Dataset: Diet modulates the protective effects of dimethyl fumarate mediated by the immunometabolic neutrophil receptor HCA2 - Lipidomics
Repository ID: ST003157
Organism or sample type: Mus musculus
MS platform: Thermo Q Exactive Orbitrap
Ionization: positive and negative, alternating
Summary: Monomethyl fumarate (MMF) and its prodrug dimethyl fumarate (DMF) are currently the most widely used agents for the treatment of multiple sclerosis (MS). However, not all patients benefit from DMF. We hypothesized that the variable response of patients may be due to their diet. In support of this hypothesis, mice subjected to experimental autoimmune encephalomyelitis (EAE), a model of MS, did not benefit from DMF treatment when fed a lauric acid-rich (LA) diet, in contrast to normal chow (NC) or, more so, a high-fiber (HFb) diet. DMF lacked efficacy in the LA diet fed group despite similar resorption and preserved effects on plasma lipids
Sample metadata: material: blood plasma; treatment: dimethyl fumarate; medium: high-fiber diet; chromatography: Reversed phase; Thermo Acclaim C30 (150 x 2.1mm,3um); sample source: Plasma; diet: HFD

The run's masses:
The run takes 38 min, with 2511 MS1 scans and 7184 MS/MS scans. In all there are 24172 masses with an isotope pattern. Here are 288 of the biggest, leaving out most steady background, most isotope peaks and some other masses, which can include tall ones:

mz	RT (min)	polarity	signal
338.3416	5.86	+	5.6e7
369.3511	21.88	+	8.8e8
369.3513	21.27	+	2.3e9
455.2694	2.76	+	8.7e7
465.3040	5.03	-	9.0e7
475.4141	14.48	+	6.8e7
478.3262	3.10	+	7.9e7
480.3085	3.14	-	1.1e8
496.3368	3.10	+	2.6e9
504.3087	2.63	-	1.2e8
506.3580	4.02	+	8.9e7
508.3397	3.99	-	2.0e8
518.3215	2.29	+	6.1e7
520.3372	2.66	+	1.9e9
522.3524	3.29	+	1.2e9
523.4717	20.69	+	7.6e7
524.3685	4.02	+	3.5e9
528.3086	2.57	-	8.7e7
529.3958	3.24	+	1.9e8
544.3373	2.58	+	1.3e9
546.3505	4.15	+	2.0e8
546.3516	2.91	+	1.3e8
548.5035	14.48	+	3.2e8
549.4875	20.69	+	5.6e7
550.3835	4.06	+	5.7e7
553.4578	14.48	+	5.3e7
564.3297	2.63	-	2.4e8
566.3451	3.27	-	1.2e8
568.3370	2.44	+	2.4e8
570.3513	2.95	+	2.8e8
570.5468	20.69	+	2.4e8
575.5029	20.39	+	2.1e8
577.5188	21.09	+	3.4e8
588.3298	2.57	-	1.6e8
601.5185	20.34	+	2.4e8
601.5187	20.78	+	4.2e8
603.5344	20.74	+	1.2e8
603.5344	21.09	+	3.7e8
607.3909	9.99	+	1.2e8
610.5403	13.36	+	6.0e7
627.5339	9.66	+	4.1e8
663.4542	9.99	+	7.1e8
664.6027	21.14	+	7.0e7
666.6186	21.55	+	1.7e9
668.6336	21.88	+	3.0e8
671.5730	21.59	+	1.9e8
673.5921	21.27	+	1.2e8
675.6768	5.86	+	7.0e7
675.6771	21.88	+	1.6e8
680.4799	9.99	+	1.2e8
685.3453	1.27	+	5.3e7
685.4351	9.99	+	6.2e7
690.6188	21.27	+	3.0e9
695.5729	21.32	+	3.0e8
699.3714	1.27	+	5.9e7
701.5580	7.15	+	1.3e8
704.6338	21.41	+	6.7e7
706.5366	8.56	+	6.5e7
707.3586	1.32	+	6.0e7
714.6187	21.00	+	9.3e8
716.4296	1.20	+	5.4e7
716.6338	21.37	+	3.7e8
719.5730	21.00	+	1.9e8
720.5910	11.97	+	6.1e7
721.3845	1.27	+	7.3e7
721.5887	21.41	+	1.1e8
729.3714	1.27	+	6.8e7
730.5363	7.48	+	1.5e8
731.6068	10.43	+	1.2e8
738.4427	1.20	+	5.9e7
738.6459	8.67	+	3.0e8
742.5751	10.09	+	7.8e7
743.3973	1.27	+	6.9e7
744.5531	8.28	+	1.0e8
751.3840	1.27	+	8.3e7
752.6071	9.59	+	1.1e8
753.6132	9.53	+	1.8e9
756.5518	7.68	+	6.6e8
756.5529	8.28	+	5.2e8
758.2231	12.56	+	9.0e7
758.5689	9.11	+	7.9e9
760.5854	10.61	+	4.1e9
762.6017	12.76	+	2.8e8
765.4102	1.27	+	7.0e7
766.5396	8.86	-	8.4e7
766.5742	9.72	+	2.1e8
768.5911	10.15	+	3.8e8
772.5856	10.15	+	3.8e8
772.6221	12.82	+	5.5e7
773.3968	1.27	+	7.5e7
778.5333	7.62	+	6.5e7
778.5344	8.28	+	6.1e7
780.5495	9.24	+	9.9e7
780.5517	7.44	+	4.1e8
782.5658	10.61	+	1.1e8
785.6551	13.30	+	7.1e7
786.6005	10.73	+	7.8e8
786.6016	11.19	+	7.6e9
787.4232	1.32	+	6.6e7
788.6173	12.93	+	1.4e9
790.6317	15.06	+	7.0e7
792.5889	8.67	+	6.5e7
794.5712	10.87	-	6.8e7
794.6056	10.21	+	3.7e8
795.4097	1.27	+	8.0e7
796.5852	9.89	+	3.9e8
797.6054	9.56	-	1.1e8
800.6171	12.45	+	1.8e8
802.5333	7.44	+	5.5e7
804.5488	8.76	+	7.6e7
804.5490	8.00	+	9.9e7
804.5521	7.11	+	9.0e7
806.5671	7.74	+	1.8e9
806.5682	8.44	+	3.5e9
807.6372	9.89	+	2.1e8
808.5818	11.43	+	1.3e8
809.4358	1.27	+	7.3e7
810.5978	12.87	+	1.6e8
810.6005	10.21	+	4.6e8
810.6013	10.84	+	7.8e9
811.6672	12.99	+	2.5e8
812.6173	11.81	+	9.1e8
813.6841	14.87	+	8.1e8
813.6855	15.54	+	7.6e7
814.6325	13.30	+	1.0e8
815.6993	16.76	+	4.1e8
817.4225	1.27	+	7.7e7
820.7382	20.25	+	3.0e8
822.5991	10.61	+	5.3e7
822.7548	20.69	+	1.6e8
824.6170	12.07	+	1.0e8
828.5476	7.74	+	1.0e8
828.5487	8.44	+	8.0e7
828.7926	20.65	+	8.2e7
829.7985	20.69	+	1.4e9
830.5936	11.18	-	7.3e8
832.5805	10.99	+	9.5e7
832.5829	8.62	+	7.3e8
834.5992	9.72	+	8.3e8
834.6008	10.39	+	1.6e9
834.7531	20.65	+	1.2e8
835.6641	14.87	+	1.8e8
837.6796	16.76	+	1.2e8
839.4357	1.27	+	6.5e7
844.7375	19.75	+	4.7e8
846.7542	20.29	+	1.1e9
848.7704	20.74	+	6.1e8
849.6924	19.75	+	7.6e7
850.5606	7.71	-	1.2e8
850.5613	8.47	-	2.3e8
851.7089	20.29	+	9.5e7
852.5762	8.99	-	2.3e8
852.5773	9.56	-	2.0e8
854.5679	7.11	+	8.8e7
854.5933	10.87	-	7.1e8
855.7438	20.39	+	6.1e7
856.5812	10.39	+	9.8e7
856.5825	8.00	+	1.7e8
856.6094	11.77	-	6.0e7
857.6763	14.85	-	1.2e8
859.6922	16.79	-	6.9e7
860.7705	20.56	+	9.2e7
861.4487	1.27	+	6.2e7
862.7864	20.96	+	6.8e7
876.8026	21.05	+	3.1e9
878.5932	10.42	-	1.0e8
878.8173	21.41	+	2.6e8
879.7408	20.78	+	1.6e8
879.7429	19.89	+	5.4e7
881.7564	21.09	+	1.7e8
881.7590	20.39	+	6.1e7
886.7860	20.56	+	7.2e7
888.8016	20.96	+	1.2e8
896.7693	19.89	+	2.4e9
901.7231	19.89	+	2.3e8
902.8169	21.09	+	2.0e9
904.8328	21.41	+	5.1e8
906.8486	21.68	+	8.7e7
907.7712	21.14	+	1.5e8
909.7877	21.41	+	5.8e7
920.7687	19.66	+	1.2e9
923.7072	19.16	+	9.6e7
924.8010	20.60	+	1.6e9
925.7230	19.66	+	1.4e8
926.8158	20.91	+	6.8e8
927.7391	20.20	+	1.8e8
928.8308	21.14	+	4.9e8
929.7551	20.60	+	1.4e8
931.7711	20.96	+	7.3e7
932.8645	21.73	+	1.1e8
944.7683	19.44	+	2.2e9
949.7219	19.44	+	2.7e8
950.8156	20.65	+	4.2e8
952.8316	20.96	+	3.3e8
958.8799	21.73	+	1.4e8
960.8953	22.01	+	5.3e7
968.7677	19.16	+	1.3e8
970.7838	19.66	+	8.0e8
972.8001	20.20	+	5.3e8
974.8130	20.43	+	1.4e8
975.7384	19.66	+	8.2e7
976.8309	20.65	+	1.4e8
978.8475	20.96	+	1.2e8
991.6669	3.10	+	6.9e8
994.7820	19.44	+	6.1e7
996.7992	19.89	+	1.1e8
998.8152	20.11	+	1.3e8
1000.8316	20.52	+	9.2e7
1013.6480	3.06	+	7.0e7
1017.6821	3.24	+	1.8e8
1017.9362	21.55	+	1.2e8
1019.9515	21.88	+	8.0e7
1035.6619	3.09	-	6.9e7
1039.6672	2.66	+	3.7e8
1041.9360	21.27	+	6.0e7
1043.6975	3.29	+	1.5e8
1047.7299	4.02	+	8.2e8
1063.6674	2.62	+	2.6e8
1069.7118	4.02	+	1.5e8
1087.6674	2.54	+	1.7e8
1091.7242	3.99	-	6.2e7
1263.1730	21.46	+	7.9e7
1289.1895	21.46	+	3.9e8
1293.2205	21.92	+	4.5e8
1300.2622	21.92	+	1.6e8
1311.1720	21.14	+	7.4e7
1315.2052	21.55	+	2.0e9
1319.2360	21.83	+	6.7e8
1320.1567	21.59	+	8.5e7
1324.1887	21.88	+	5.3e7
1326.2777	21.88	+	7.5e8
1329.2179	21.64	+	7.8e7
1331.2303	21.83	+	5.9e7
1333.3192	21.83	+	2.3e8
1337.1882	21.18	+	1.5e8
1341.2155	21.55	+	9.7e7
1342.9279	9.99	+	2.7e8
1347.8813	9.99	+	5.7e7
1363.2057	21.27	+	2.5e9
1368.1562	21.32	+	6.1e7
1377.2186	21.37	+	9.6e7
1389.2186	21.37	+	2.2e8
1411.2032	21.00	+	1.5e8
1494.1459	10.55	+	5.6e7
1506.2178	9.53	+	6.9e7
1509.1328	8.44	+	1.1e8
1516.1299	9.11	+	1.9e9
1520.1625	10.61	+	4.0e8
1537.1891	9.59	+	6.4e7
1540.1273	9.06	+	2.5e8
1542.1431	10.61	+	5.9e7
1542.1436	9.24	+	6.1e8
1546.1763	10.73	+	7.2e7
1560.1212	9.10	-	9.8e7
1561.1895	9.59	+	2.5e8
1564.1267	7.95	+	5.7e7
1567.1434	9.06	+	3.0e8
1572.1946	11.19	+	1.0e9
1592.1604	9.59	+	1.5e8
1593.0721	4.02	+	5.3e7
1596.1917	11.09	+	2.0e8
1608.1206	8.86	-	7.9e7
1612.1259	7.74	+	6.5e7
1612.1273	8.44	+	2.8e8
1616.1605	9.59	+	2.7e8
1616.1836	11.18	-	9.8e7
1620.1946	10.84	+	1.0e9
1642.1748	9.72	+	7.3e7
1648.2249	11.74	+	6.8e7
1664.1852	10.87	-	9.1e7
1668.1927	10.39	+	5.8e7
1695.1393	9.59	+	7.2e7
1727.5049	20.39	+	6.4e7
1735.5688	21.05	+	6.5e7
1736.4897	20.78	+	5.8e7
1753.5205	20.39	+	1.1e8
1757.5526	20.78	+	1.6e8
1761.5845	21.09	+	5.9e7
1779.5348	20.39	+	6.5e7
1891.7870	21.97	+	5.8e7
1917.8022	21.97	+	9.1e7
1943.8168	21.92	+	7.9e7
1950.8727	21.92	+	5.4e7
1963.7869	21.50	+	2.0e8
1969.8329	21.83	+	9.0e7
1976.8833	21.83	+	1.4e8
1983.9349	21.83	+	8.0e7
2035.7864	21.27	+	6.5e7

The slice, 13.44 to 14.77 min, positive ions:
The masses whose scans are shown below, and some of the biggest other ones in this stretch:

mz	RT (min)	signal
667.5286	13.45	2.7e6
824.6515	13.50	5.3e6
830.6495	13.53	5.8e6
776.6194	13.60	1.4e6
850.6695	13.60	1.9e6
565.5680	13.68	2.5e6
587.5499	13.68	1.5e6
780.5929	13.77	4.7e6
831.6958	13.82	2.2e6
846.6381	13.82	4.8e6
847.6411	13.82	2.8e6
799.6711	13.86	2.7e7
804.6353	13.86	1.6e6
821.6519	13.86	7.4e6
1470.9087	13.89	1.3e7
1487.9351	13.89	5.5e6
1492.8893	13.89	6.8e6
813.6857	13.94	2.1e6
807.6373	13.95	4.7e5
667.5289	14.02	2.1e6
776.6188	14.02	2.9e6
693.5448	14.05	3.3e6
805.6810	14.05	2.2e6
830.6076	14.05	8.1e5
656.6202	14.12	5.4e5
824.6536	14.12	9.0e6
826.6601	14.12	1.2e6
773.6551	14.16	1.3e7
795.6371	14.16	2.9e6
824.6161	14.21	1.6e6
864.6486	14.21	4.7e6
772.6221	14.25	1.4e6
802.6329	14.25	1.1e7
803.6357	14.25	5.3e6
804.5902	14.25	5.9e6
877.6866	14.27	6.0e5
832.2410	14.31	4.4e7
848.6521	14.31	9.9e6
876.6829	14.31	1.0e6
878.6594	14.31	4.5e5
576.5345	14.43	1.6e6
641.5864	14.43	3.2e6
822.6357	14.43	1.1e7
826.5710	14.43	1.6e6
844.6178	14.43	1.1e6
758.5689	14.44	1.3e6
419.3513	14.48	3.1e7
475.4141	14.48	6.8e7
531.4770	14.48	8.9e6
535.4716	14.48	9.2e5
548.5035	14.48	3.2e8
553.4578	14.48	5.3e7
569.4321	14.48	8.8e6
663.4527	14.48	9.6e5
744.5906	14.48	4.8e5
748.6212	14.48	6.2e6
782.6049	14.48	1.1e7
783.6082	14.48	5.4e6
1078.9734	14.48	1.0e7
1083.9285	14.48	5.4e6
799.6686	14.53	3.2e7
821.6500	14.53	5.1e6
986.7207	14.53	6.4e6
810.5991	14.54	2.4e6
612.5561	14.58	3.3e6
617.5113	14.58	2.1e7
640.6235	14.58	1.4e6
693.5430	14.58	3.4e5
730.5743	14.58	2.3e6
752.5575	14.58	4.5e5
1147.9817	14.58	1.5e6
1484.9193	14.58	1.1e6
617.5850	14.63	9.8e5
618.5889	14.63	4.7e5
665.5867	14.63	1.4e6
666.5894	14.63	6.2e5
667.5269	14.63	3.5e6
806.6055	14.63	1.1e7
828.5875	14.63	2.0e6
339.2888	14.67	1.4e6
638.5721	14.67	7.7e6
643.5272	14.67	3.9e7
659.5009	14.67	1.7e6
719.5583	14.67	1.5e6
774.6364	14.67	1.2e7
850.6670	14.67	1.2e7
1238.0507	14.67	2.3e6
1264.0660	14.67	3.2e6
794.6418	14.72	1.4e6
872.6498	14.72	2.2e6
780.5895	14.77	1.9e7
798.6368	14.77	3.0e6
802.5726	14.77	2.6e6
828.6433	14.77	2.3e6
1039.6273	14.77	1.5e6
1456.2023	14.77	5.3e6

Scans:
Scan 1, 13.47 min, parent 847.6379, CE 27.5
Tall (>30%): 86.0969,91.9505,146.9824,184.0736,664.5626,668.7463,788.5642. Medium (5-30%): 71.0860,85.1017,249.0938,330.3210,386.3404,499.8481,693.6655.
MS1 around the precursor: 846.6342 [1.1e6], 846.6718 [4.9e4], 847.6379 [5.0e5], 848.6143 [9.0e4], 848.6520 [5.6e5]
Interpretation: Tentatively the lipid PC O-40:4 (C48H90NO7P, [M+Na]+). The selected precursor is its M+1 isotope peak.

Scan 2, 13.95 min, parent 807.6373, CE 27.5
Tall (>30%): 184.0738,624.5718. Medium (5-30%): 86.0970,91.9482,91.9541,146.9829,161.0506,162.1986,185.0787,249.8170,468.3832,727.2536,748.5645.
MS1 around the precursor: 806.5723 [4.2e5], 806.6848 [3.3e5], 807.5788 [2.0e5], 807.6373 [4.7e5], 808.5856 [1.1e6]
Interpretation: The ion is C45H89N2NaO6P+. Likely class: Sphingolipids.
Assigned peaks:
  86.0970: C5H12N+
  146.9829: C2H5NaO4P+
  748.5645: C42H80NNaO6P+ (C3H9N lost)

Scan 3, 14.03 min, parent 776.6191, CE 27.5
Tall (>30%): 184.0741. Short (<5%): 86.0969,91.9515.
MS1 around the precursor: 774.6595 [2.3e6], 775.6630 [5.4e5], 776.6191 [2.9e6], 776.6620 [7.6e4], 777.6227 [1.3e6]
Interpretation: Lipid PC 35:0 (C43H86NO8P, [M+H]+); chains and positions are not fixed.
Assigned peaks:
  184.0741: C5H15NO4P+

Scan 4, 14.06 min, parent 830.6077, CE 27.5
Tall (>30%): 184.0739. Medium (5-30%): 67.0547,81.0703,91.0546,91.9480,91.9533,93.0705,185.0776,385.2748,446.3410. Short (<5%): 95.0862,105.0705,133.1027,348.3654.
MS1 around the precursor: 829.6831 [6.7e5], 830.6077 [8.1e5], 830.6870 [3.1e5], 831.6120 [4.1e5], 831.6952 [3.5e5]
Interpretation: The ion is C49H85NO7P+.
Assigned peaks:
  67.0547: C5H7+
  81.0703: C6H9+
  91.0546: C7H7+
  93.0705: C7H9+
  95.0862: C7H11+
  105.0705: C8H9+
  133.1027: C10H13+
  184.0739: C5H15NO4P+
  348.3654: C24H46N+

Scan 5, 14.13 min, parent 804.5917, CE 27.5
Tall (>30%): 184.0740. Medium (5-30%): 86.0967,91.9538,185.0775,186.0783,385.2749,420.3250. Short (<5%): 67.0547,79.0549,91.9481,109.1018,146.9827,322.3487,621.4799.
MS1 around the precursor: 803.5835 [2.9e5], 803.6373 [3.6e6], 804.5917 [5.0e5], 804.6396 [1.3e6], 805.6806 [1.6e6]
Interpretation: C47H83NO7P+; most likely C47H82NO7P as [M+H]+. No structure assigned. Likely class: Glycerophospholipids.
Assigned peaks:
  67.0547: C5H7+
  86.0967: C5H12N+
  184.0740: C5H15NO4P+

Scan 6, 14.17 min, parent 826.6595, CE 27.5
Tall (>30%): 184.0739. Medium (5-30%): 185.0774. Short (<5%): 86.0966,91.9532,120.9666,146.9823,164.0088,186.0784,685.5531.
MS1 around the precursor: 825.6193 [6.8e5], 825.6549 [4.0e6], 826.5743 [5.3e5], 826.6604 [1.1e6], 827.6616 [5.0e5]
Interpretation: Tentatively the lipid PC O-40:4 (C48H90NO7P, [M+H]+). The selected precursor is its M+2 isotope peak.

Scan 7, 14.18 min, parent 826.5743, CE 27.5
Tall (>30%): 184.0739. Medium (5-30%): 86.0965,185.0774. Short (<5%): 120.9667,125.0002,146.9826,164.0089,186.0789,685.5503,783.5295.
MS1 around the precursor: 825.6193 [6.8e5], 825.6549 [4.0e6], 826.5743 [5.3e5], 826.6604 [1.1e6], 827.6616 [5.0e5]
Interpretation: The ion is C47H82NNaO7P+. Another ion of the same compound would help confirm this.
Assigned peaks:
  86.0965: C5H12N+
  164.0089: C2H8NNaO4P+

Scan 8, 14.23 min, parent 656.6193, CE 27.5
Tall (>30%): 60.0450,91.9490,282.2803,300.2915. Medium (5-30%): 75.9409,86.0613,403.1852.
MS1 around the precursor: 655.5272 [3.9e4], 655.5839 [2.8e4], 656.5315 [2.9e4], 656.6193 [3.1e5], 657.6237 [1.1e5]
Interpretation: C40H82NO5+; most likely C40H81NO5 as [M+H]+. No structure assigned. Likely class: Sphingolipids.
Assigned peaks:
  60.0450: C2H6NO+
  86.0613: C4H8NO+
  282.2803: C18H36NO+
  300.2915: C18H38NO2+

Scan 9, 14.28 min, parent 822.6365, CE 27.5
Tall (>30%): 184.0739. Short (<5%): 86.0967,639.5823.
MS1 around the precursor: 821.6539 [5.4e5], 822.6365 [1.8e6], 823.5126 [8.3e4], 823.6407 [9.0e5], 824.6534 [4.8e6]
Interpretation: [M+H]+ of PC O-40:5, C48H88NO7P (rule-based lipid annotation).
Assigned peaks:
  86.0967: C5H12N+
  184.0739: C5H15NO4P+

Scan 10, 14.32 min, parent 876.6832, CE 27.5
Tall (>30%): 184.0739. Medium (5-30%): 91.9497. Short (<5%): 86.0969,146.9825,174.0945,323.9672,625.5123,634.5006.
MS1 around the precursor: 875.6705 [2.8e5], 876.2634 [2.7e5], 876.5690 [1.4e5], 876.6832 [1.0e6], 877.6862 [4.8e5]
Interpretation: Lipid PC O-44:6 (C52H94NO7P, [M+H]+); chains and positions are not fixed.
Assigned peaks:
  86.0969: C5H12N+
  184.0739: C5H15NO4P+

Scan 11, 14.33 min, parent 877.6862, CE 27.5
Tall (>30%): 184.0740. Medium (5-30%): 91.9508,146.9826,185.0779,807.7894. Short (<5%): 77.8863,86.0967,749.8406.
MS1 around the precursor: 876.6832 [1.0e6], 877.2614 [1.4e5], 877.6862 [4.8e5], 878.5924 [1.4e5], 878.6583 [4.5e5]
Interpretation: Probably PC O-44:6, C52H94NO7P, as [M+H]+. The selected precursor is its M+1 isotope peak.

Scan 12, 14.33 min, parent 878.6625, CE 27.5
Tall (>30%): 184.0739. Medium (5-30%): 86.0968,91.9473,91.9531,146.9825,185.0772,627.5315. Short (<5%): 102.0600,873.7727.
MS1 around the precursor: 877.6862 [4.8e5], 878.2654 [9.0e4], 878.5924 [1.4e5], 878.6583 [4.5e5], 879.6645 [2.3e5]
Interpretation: Ion formula probably C51H93NO8P+.
Assigned peaks:
  86.0968: C5H12N+
  184.0739: C5H15NO4P+

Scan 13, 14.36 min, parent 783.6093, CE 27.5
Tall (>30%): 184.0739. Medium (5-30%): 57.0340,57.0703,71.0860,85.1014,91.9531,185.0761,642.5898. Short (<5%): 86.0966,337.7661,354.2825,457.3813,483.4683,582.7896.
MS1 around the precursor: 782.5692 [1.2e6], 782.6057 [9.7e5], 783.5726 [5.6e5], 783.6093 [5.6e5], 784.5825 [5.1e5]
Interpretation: Small ions: 85.1014 C6H13+, 71.0860 C5H11+, 57.0703 C4H9+, 57.0340 C3H5O+. The spectrum may be mixed.

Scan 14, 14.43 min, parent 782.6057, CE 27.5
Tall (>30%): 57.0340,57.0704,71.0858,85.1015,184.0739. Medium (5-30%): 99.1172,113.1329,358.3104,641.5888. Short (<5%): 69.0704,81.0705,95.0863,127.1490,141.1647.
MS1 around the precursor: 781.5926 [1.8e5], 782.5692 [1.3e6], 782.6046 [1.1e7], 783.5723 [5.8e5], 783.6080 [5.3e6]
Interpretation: Level 4: C45H85NO7P+.
Assigned peaks:
  57.0340: C3H5O+
  57.0704: C4H9+
  71.0858: C5H11+
  81.0705: C6H9+
  85.1015: C6H13+
  99.1172: C7H15+
  113.1329: C8H17+
  184.0739: C5H15NO4P+
  358.3104: C24H40NO+
  641.5888: C43H77O3+ (C2H8NO4P lost)

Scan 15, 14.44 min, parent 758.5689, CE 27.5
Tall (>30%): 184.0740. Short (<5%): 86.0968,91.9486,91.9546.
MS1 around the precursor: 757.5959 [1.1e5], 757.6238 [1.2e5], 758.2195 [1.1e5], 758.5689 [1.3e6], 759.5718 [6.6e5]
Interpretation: [M+H]+ of PC 34:2, C42H80NO8P (rule-based lipid annotation).
Assigned peaks:
  184.0740: C5H15NO4P+

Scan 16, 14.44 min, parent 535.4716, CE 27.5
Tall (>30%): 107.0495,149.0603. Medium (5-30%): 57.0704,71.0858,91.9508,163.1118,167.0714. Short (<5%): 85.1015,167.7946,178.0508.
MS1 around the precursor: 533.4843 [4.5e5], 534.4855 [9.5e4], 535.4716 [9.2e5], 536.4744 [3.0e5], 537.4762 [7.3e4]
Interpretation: Precursor ion composition C34H63O4+; no structure assigned.
Assigned peaks:
  57.0704: C4H9+
  71.0858: C5H11+
  85.1015: C6H13+
  107.0495: C7H7O+
  149.0603: C9H9O2+
  163.1118: C11H15O+
  167.0714: C9H11O3+

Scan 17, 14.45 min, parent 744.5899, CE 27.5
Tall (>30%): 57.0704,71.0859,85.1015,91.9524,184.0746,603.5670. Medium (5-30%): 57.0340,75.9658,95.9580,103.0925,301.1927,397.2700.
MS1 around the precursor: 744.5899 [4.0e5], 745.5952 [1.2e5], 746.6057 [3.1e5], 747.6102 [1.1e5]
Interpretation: The ion is C42H83NO7P+. Likely class: Glycerophospholipids.
Assigned peaks:
  57.0340: C3H5O+
  57.0704: C4H9+
  71.0859: C5H11+
  85.1015: C6H13+
  184.0746: C5H15NO4P+
  301.1927: C16H30O3P+
  397.2700: C19H42O6P+

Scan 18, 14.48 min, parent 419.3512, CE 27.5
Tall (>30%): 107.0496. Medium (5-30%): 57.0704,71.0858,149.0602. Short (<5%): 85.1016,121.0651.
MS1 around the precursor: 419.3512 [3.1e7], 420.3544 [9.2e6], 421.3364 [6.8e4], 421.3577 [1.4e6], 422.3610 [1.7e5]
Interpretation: The ion is C27H47O3+. Likely class: Fatty Acyls.
Assigned peaks:
  57.0704: C4H9+
  71.0858: C5H11+
  107.0496: C7H7O+
  121.0651: C8H9O+
  149.0602: C9H9O2+

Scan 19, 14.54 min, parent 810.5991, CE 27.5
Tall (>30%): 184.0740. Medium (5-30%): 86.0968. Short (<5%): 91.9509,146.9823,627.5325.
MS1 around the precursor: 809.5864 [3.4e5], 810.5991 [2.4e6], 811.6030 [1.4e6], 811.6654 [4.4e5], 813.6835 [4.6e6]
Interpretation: C46H85NO8P+; most likely C46H84NO8P as [M+H]+. No structure assigned. Likely class: Glycerophospholipids.
Assigned peaks:
  86.0968: C5H12N+
  184.0740: C5H15NO4P+

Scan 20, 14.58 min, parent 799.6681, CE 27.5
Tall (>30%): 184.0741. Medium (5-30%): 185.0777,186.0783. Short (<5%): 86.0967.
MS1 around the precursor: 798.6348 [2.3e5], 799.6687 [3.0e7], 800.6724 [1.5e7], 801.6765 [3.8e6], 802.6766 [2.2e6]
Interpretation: Lipid: SM 41:2;O2 (C46H91N2O6P, [M+H]+).
Assigned peaks:
  86.0967: C5H12N+
  184.0741: C5H15NO4P+

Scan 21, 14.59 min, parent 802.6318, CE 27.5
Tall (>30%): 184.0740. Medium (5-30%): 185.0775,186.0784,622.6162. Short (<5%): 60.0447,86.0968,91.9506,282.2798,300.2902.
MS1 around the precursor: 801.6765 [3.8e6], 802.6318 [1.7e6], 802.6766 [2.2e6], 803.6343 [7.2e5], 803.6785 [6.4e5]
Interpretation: C45H89NO8P+; most likely C45H88NO8P as [M+H]+. No structure assigned.
Assigned peaks:
  86.0968: C5H12N+
  184.0740: C5H15NO4P+
  622.6162: C40H80NO3+ (C5H9O5P lost)

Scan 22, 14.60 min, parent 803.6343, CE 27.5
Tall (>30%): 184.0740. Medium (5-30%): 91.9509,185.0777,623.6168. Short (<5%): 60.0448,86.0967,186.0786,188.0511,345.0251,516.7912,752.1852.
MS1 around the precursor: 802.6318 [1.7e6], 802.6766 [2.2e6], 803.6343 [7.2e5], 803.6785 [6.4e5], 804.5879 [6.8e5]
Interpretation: Lipid PC 37:1 (C45H88NO8P, [M+H]+); chains and positions are not fixed. The selected precursor is its M+1 isotope peak.

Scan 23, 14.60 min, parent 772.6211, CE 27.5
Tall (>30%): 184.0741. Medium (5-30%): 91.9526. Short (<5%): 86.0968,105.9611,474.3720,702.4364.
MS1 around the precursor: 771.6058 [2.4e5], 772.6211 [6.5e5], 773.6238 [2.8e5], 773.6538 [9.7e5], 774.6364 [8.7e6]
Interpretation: Lipid: PC O-36:2 (C44H86NO7P, [M+H]+).
Assigned peaks:
  86.0968: C5H12N+
  184.0741: C5H15NO4P+

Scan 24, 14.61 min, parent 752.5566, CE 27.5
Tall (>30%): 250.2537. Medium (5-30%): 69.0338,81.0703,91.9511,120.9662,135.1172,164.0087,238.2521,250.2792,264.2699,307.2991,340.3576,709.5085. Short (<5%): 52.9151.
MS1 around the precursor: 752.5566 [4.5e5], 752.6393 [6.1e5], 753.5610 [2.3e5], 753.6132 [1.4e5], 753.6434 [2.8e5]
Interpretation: Probably PE O-36:2, C41H80NO7P, as [M+Na]+. Another ion of the same compound would help confirm this. The spectrum may be mixed.
Assigned peaks:
  69.0338: C4H5O+
  81.0703: C6H9+
  135.1172: C10H15+
  164.0087: C2H8NNaO4P+
  238.2521: C16H32N+
  250.2537: C17H32N+
  264.2699: C18H34N+
  340.3576: C22H46NO+

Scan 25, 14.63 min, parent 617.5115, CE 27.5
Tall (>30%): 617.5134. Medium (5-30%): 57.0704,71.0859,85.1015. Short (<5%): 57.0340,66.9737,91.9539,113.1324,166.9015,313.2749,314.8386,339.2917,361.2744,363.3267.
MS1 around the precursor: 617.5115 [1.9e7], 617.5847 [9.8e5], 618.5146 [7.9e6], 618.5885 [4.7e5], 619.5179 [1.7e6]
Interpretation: C37H70NaO5+; most likely C37H70O5 as [M+Na]+. No structure assigned. Likely class: Glycerolipids.
Assigned peaks:
  57.0340: C3H5O+
  57.0704: C4H9+
  71.0859: C5H11+
  85.1015: C6H13+
  113.1324: C8H17+
  313.2749: C19H37O3+
  339.2917: C21H39O3+
  361.2744: C21H38NaO3+
  617.5134: C37H70NaO5+ (precursor)

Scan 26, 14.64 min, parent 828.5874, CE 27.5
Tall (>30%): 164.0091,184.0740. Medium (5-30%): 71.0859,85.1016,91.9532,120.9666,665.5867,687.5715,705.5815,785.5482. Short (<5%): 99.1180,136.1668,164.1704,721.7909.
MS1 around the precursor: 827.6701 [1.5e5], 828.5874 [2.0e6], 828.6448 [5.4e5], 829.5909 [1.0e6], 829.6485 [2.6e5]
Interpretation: Ion formula probably C47H84NNaO7P+. Another ion of the same compound would help confirm this.
Assigned peaks:
  71.0859: C5H11+
  85.1016: C6H13+
  99.1180: C7H15+
  164.0091: C2H8NNaO4P+
  785.5482: C45H79NaO7P+ (C2H5N lost)

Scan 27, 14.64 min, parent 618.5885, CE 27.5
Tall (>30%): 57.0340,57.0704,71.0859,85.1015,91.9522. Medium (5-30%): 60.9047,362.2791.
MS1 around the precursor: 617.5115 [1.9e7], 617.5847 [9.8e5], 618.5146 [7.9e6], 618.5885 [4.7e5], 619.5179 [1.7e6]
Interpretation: Small ions: 85.1015 C6H13+, 71.0859 C5H11+, 57.0704 C4H9+, 57.0340 C3H5O+. The spectrum may be mixed.

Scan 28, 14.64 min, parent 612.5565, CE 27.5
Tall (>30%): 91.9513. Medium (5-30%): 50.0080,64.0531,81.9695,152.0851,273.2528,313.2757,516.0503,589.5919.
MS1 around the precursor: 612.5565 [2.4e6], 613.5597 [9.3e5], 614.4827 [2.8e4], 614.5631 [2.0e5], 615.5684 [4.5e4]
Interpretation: Appears at about the same time as scan 25, and together they fit one molecule, C37H70O5, as [M+Na]+ there and [M+NH4]+ here. So this ion is probably C37H74NO5+.

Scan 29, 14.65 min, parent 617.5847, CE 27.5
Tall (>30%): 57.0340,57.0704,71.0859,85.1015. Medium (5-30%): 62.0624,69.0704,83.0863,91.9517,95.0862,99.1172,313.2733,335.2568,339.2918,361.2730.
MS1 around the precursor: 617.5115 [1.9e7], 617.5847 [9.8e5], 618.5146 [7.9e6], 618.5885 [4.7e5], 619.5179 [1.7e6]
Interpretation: Tentative formulas, best first: C41H77O3+ 0.77; C36H77N2O5+ 0.17. Top candidate: [M+H]+ of C41H76O3. Under C41H77O3+: fragment formulas: 339.2918 C21H39O3+, 335.2568 C21H35O3+, 313.2733 C19H37O3+, 99.1172 C7H15+, 95.0862 C7H11+, 85.1015 C6H13+, 83.0863 C6H11+, 71.0859 C5H11+, 69.0704 C5H9+, 57.0704 C4H9+, 57.0340 C3H5O+. The spectrum may be mixed.

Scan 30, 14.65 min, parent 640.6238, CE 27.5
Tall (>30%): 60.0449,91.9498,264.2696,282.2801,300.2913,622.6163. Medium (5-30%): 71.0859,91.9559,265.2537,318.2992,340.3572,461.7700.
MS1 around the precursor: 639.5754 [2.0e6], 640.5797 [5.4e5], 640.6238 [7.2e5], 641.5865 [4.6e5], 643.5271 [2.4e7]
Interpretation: C40H82NO4+; most likely C40H81NO4 as [M+H]+. No structure assigned. Likely class: Sphingolipids.
Assigned peaks:
  60.0449: C2H6NO+
  71.0859: C5H11+
  264.2696: C18H34N+
  265.2537: C18H33O+
  282.2801: C18H36NO+
  300.2913: C18H38NO2+
  318.2992: C18H40NO3+
  340.3572: C22H46NO+
  622.6163: C40H80NO3+ (H2O lost)

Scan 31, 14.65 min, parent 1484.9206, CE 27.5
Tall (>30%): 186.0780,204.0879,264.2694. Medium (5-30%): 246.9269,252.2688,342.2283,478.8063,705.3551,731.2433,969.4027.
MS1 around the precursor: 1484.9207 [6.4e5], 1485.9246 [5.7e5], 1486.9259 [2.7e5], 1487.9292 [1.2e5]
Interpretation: Ion formula probably C73H134N3O27+.
Chance of each structure for C73H133N3O27 [M+H]+:
  GM2 t18:0/24:1, CCCCCCCCC=CCCCCCCCCCCCCCC(=O)NC(COC1OC(CO)C(OC2OC(CO)C(OC3OC(CO)C(O)C(O)C3NC(C)=O)C(OC3(C(=O)O)CC(O)C(NC(C)=O)C(C(O)C(O)CO)O3)C2O)C(O)C1O)C(O)C(O)CCCCCCCCCCCCCC: 0.17
  CCCCCCCCCCCCCC=CC(O)C(COC1OC(CO)C(OC2OC(CO)C(OC3OC(CO)C(O)C(O)C3NC(C)=O)C(OC3(C(=O)O)CC(O)C(NC(=O)CO)C(C(O)C(O)CO)O3)C2O)C(O)C1O)NC(=O)CCCCCCCCCCCCCCCCCCCCCCC: 0.04
  other: 0.79
Assigned peaks:
  186.0780: C8H12NO4+
  204.0879: C8H14NO5+
  252.2688: C17H34N+
  264.2694: C18H34N+
  342.2283: C18H32NO5+
  969.4027: C39H69O27+

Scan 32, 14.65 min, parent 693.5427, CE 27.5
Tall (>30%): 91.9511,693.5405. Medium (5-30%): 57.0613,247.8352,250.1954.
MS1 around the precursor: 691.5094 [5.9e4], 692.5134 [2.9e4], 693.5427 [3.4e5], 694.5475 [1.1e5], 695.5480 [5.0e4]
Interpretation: Likely inorganic or metal-containing ion.

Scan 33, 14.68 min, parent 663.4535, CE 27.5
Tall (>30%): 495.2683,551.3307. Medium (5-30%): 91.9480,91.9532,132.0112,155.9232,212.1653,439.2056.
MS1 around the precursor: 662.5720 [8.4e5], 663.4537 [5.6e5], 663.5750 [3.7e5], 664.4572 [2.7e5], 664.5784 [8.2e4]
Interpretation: Tentatively Tris(2,4-di-tert-butylphenyl)phosphate, CC(C)(C)c1ccc(OP(=O)(Oc2ccc(C(C)(C)C)cc2C(C)(C)C)Oc2ccc(C(C)(C)C)cc2C(C)(C)C)c(C(C)(C)C)c1 (C42H63O4P, [M+H]+).
Chance of each structure for C42H63O4P [M+H]+:
  Tris(2,4-di-tert-butylphenyl)phosphate, CC(C)(C)c1ccc(OP(=O)(Oc2ccc(C(C)(C)C)cc2C(C)(C)C)Oc2ccc(C(C)(C)C)cc2C(C)(C)C)c(C(C)(C)C)c1: 0.68
  tris(3,5-ditert-butylphenyl) phosphate, CC(C)(C)c1cc(OP(=O)(Oc2cc(C(C)(C)C)cc(C(C)(C)C)c2)Oc2cc(C(C)(C)C)cc(C(C)(C)C)c2)cc(C(C)(C)C)c1: 0.07
  other: 0.25
Assigned peaks:
  439.2056: C26H32O4P+
  495.2683: C30H40O4P+ (C12H24 lost)
  551.3307: C34H48O4P+ (C8H16 lost)

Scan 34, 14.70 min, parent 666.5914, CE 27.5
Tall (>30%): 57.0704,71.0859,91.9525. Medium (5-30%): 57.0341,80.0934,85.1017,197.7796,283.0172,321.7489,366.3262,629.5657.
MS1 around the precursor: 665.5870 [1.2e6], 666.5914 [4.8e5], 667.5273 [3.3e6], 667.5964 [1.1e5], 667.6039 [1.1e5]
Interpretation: Small ions: 85.1017 C6H13+, 71.0859 C5H11+, 57.0704 C4H9+, 57.0341 C3H5O+.

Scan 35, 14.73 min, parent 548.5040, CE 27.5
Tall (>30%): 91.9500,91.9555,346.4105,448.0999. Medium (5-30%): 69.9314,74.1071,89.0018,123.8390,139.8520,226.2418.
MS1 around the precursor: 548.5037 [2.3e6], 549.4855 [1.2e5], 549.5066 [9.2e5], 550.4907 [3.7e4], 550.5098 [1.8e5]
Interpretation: The ion is C35H66NO3+. This scan alone may not settle the call. Much of the strong signal is not assigned to this ion.

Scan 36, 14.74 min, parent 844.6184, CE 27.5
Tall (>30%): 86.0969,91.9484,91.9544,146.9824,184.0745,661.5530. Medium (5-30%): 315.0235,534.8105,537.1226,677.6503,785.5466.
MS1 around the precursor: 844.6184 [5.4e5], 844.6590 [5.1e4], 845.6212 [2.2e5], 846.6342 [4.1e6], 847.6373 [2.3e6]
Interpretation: This mass peaks at the same time as that of scan 9, and the two masses fit one molecule, C48H88NO7P, as [M+H]+ there and [M+Na]+ here. Probably PC O-40:5, C48H88NO7P, as [M+Na]+.
Assigned peaks:
  86.0969: C5H12N+
  146.9824: C2H5NaO4P+
  677.6503: C44H85O4+ (C4H3NNaO3P lost)
  785.5466: C45H79NaO7P+ (C3H9N lost)

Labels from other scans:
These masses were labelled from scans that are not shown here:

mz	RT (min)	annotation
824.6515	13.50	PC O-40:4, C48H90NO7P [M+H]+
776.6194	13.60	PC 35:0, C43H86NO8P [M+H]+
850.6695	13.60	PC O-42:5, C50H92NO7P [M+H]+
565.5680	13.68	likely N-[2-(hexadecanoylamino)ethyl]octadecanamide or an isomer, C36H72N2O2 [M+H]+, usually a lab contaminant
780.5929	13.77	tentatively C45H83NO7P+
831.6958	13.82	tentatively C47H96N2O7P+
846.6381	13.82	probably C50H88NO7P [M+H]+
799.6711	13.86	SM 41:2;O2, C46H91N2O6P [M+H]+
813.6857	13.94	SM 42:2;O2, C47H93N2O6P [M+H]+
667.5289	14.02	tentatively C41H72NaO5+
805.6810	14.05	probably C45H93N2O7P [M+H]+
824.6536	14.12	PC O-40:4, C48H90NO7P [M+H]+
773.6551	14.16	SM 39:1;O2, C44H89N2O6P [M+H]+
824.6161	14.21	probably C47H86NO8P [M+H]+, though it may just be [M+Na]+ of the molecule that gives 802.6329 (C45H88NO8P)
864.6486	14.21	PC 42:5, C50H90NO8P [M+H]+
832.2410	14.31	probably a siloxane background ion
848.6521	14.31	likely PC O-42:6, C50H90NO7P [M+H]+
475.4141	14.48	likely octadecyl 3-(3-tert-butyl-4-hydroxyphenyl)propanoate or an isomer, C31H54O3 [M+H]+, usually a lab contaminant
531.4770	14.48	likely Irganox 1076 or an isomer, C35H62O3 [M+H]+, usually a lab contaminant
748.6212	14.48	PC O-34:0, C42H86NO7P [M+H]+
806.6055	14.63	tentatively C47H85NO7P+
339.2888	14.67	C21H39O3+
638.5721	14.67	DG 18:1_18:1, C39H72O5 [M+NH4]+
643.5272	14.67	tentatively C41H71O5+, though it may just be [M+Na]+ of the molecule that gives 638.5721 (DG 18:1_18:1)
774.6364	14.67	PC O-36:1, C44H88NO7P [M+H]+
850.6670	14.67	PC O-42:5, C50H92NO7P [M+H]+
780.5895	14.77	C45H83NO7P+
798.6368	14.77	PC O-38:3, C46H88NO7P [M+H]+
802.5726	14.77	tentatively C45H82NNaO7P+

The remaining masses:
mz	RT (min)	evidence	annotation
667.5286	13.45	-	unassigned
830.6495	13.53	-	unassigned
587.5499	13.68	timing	probably [M+Na]+ of the molecule that gives 565.5680 (likely N-[2-(hexadecanoylamino)ethyl]octadecanamide or an isomer), usually a lab contaminant
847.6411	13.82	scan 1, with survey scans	probably an isotope peak of 846.6381
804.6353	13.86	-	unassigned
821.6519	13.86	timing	probably [M+Na]+ of the molecule that gives 799.6711 (SM 41:2;O2)
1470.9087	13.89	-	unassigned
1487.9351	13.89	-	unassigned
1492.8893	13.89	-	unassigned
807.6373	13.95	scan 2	C45H89N2NaO6P+
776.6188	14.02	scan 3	PC 35:0, C43H86NO8P [M+H]+
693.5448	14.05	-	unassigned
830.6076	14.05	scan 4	C49H85NO7P+
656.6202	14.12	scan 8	probably C40H81NO5 [M+H]+
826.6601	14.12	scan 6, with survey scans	probably an isotope peak of 824.6536
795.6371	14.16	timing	probably [M+Na]+ of the molecule that gives 773.6551 (SM 39:1;O2)
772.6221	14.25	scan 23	PC O-36:2, C44H86NO7P [M+H]+
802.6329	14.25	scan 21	probably C45H88NO8P [M+H]+
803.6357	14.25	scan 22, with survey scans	probably an isotope peak of 802.6329
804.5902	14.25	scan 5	probably C47H82NO7P [M+H]+
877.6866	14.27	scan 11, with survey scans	probably an isotope peak of 876.6829
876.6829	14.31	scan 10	PC O-44:6, C52H94NO7P [M+H]+
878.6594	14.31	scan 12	tentatively C51H93NO8P+
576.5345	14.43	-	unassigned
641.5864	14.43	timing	probably an in-source fragment of the molecule that gives 782.6049 (C45H85NO7P+)
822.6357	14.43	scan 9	PC O-40:5, C48H88NO7P [M+H]+
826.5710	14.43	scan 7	probably C47H82NNaO7P+
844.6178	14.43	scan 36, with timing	probably [M+Na]+ of the molecule that gives 822.6357 (PC O-40:5)
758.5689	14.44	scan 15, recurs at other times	PC 34:2, C42H80NO8P [M+H]+ (perhaps background, or a peak's tail)
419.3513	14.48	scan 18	C27H47O3+
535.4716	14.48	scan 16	C34H63O4+
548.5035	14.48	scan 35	probably C35H66NO3+ (the spectrum may be mixed), which with 1078.9734 fits [M+NH4]+ of C35H62O3
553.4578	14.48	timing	probably [M+Na]+ of the molecule that gives 531.4770 (likely Irganox 1076 or an isomer), usually a lab contaminant
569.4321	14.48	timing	probably [M+K]+ of the molecule that gives 531.4770 (likely Irganox 1076 or an isomer), usually a lab contaminant
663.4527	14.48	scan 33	tentatively Tris(2,4-di-tert-butylphenyl)phosphate, C42H63O4P [M+H]+, usually a lab contaminant
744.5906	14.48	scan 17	C42H83NO7P+
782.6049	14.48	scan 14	C45H85NO7P+
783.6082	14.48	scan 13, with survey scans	probably an isotope peak of 782.6049
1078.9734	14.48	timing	probably [2M+NH4]+ of the molecule that gives 548.5035 (C35H62O3)
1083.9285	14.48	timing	probably [2M+Na]+ of the molecule that gives 531.4770 (likely Irganox 1076 or an isomer), usually a lab contaminant
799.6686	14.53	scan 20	SM 41:2;O2, C46H91N2O6P [M+H]+
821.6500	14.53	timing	probably [M+Na]+ of the molecule that gives 799.6686 (SM 41:2;O2)
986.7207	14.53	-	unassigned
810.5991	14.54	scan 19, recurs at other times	probably C46H84NO8P [M+H]+ (perhaps background, or a peak's tail)
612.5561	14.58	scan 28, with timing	probably [M+NH4]+ of the molecule that gives 617.5113 (C37H70O5)
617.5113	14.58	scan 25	probably C37H70O5 [M+Na]+
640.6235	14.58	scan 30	probably C40H81NO4 [M+H]+
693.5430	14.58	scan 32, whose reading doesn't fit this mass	unassigned
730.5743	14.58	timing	probably [M+H]+ of the molecule that gives 752.5575 (likely PE O-36:2)
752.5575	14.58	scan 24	likely PE O-36:2, C41H80NO7P [M+Na]+ (the spectrum may be mixed)
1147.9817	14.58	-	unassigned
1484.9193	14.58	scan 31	tentatively C73H134N3O27+
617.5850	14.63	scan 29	unassigned
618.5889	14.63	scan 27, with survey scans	probably an isotope peak of 617.5850
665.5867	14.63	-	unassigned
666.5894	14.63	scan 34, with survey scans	probably an isotope peak of 665.5867
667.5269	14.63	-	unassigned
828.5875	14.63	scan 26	tentatively C47H84NNaO7P+
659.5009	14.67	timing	probably [M+K]+ of the molecule that gives 638.5721 (DG 18:1_18:1)
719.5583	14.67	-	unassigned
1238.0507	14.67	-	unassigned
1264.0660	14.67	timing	probably [2M+Na]+ of the molecule that gives 638.5721 (DG 18:1_18:1)
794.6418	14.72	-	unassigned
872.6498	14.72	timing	probably [M+Na]+ of the molecule that gives 850.6670 (PC O-42:5)
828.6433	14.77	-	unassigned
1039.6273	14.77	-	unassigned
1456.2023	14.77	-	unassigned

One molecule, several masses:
- At 13.68 min, 2 masses probably come from one molecule, likely N-[2-(hexadecanoylamino)ethyl]octadecanamide or an isomer (C36H72N2O2), usually a lab contaminant: 565.5680 [M+H]+ and 587.5499 [M+Na]+.
- At 13.86 min, 2 masses probably come from one molecule, SM 41:2;O2 (C46H91N2O6P): 799.6711 [M+H]+ and 821.6519 [M+Na]+.
- At 14.16 min, 2 masses probably come from one molecule, SM 39:1;O2 (C44H89N2O6P): 773.6551 [M+H]+ and 795.6371 [M+Na]+.
- At 14.43 min, 2 masses probably come from one molecule, PC O-40:5 (C48H88NO7P): 822.6357 [M+H]+ and 844.6178 [M+Na]+.
- At 14.48 min, 4 masses probably come from one molecule, likely Irganox 1076 or an isomer (C35H62O3), usually a lab contaminant: 531.4770 [M+H]+, 553.4578 [M+Na]+, 569.4321 [M+K]+ and 1083.9285 [2M+Na]+.
- At 14.48 min, 2 masses probably come from one molecule, C35H62O3: 548.5035 [M+NH4]+ and 1078.9734 [2M+NH4]+.
- At 14.53 min, 2 masses probably come from one molecule, SM 41:2;O2 (C46H91N2O6P): 799.6686 [M+H]+ and 821.6500 [M+Na]+.
- At 14.58 min, 2 masses probably come from one molecule, likely PE O-36:2 (C41H80NO7P): 752.5575 [M+Na]+ and 730.5743 [M+H]+.
- At 14.58 min, 2 masses probably come from one molecule, C37H70O5: 617.5113 [M+Na]+ and 612.5561 [M+NH4]+.
- At 14.67 min, 2 masses probably come from one molecule, PC O-42:5 (C50H92NO7P): 850.6670 [M+H]+ and 872.6498 [M+Na]+.
- At 14.67 min, 3 masses probably come from one molecule, DG 18:1_18:1 (C39H72O5): 638.5721 [M+NH4]+, 659.5009 [M+K]+ and 1264.0660 [2M+Na]+.